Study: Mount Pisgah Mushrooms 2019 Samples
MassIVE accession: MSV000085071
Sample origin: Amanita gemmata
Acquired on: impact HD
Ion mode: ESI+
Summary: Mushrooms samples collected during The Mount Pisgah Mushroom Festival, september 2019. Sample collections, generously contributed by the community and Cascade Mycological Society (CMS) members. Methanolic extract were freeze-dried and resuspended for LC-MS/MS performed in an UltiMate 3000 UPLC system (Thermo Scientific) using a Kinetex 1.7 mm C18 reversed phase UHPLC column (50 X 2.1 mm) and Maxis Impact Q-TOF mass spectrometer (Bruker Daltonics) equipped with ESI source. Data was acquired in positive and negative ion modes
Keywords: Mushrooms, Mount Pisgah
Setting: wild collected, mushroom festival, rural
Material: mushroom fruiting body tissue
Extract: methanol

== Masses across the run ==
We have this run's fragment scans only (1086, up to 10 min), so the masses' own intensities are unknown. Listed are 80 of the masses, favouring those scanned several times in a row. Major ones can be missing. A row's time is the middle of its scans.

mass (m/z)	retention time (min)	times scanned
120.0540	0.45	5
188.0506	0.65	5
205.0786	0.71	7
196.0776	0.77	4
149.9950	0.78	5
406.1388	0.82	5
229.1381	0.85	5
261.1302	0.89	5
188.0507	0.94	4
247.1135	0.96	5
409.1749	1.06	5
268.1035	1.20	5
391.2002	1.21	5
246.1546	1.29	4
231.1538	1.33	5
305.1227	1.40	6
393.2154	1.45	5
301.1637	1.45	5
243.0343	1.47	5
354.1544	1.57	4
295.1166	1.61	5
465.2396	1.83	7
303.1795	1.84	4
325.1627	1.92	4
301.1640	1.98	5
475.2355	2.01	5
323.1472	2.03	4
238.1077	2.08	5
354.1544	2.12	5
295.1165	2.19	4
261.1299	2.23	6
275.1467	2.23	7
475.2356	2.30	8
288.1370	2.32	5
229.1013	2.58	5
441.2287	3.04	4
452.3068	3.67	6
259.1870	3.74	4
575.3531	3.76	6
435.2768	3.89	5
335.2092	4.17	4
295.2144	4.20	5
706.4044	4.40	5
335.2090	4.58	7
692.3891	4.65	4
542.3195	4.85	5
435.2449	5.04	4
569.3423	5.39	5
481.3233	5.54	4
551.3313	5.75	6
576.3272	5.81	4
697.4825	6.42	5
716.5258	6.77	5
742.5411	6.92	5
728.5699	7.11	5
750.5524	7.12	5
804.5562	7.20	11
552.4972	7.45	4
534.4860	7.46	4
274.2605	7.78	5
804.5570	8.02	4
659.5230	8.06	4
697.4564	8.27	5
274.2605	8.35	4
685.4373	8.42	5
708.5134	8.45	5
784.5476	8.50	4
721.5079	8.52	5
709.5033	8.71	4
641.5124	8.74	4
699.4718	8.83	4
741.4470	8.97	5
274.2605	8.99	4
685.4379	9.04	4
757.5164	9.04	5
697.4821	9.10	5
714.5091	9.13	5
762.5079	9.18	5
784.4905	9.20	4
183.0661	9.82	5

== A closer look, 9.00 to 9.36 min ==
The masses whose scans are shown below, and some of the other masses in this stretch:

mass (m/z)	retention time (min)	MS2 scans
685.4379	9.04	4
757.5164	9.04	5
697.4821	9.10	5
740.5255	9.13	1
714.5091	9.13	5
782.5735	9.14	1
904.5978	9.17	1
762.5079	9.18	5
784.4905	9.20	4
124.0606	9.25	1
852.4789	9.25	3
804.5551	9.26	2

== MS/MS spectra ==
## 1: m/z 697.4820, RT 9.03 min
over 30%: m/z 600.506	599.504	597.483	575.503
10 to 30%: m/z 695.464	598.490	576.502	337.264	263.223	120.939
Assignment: Likely formula C39H69O8P ([M+H]+, ion C39H70O8P+). Confidence 0.90. Class: Glycerophospholipids.
Fragment ions:
263.223 = C14H31O4+
575.503 = C37H67O4+
599.504 = C39H67O4+ (loss of H3PO4)

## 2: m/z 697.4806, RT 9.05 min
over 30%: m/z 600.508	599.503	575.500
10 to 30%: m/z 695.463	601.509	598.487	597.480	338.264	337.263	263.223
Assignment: Likely formula C39H69O8P ([M+H]+, ion C39H70O8P+). Confidence 0.92. Class: Glycerophospholipids.
Fragment ions:
263.223 = C14H31O4+
599.503 = C39H67O4+ (loss of H3PO4)

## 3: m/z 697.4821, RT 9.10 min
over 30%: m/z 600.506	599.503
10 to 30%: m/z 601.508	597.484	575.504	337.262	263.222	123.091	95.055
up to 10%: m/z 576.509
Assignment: Likely formula C39H69O8P ([M+H]+, ion C39H70O8P+). Confidence 0.93. Class: Glycerophospholipids.
Fragment ions:
263.222 = C14H31O4+
575.504 = C37H67O4+
599.503 = C39H67O4+ (loss of H3PO4)

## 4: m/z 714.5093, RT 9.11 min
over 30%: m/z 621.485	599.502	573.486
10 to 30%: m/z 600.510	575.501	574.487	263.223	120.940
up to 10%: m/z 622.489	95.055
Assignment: Fragments are those of a phosphatidylethanolamine. Mass fits PE 34:3, C39H72NO8P, as [M+H]+.
Fragment ions:
263.223 = C17H29NO+•
573.486 = C37H65O4+
575.501 = C37H67O4+
600.510 = C35H71NO4P+
621.485 = C34H70O7P+ (loss of C5H3NO)

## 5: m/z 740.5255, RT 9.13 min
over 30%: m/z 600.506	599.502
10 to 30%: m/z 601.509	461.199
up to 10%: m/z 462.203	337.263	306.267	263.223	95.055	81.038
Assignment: PE 36:4, C41H74NO8P, [M+H]+; phosphatidylethanolamine by its class-specific fragments.
Fragment ions:
263.223 = C14H31O4+
599.502 = C39H67O4+

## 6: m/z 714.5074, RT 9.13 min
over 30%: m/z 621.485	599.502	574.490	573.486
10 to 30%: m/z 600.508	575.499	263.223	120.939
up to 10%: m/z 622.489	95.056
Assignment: [M+H]+ of PE 34:3, C39H72NO8P (rule-based lipid annotation).
Fragment ions:
263.223 = C14H31O4+
573.486 = C37H65O4+
621.485 = C34H70O7P+ (loss of C5H3NO)

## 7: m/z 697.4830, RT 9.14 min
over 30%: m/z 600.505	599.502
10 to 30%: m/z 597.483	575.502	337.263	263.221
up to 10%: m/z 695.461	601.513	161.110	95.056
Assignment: Likely formula C39H69O8P ([M+H]+, ion C39H70O8P+). Confidence 0.93. Class: Glycerophospholipids.
Fragment ions:
263.221 = C14H31O4+
575.502 = C37H67O4+
599.502 = C39H67O4+ (loss of H3PO4)

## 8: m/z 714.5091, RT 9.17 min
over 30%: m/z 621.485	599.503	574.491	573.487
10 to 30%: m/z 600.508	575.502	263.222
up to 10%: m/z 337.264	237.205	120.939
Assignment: phosphatidylethanolamine; PE 34:3; C39H72NO8P; [M+H]+.
Fragment ions:
263.222 = C14H31O4+
573.487 = C37H65O4+
575.502 = C37H67O4+
621.485 = C34H70O7P+ (loss of C5H3NO)

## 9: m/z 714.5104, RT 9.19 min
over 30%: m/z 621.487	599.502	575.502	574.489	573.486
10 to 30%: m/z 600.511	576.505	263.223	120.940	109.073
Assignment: PE 34:3, C39H72NO8P, [M+H]+; phosphatidylethanolamine by its class-specific fragments.
Fragment ions:
263.223 = C17H29NO+•
573.486 = C37H65O4+
575.502 = C37H67O4+
600.511 = C35H71NO4P+
621.487 = C34H70O7P+ (loss of C5H3NO)

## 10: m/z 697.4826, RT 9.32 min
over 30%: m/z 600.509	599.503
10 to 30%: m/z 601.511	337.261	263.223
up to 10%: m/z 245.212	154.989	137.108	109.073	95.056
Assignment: Likely formula C39H69O8P ([M+H]+, ion C39H70O8P+). Confidence 0.93. Class: Glycerophospholipids.
Fragment ions:
154.989 = C6H4O3P+
245.212 = C14H29O3+
263.223 = C14H31O4+
599.503 = C39H67O4+ (loss of H3PO4)

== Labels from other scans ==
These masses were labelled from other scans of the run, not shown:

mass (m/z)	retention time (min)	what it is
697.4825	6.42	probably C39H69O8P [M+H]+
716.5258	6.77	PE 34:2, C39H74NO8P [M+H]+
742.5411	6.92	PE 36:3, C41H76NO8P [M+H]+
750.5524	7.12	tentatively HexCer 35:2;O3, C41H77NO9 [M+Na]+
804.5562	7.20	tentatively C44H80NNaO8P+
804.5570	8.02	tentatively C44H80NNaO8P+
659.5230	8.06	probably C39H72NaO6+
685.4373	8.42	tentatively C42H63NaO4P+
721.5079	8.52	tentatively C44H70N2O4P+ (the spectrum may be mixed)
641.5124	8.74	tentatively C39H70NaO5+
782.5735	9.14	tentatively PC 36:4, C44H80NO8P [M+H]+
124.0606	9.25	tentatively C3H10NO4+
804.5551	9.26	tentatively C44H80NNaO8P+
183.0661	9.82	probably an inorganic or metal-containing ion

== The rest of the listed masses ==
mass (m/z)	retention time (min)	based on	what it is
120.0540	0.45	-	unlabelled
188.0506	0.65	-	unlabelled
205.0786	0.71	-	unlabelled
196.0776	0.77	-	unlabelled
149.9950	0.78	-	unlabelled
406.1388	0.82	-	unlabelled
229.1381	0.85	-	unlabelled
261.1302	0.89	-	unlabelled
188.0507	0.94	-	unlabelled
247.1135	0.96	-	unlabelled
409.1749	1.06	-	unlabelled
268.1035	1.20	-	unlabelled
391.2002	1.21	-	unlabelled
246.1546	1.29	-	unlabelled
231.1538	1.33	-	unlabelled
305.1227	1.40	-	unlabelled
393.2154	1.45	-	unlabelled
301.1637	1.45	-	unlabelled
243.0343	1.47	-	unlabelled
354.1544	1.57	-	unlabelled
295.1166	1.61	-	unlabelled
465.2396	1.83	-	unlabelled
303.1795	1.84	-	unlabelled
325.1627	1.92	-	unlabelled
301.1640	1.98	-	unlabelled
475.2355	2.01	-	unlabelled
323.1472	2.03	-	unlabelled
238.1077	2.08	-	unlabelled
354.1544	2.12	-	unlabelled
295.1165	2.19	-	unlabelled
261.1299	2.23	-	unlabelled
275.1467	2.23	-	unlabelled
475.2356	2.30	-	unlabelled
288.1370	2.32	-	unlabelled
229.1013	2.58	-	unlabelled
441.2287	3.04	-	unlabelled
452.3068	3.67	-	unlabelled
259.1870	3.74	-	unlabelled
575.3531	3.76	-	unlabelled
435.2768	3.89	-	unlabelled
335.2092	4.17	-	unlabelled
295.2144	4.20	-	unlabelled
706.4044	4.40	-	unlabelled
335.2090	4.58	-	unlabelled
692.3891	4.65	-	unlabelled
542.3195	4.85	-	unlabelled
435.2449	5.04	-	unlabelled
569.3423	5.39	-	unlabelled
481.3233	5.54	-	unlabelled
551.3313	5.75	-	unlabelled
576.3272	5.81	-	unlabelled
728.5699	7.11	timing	probably [M+H]+ of the molecule that gives 750.5524 (tentatively HexCer 35:2;O3)
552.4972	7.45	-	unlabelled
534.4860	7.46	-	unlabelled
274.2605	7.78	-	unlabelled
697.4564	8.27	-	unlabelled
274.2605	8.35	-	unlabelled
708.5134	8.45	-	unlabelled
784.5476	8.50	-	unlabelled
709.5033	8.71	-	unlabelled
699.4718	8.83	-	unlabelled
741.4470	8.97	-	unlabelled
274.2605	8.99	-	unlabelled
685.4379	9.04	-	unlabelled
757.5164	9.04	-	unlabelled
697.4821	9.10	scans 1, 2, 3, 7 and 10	probably C39H69O8P [M+H]+
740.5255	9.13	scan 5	PE 36:4, C41H74NO8P [M+H]+
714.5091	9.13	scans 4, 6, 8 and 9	PE 34:3, C39H72NO8P [M+H]+
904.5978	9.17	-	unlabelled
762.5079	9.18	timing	probably [M+Na]+ of the molecule that gives 740.5255 (PE 36:4)
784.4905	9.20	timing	probably [M+2Na-H]+ of the molecule that gives 740.5255 (PE 36:4)
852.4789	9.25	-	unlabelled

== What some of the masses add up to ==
- At 7.12 min, 2 masses probably come from one molecule, tentatively HexCer 35:2;O3 (C41H77NO9): 750.5524 [M+Na]+ and 728.5699 [M+H]+.
- At 9.13 min, 3 masses probably come from one molecule, PE 36:4 (C41H74NO8P): 740.5255 [M+H]+, 762.5079 [M+Na]+ and 784.4905 [M+2Na-H]+.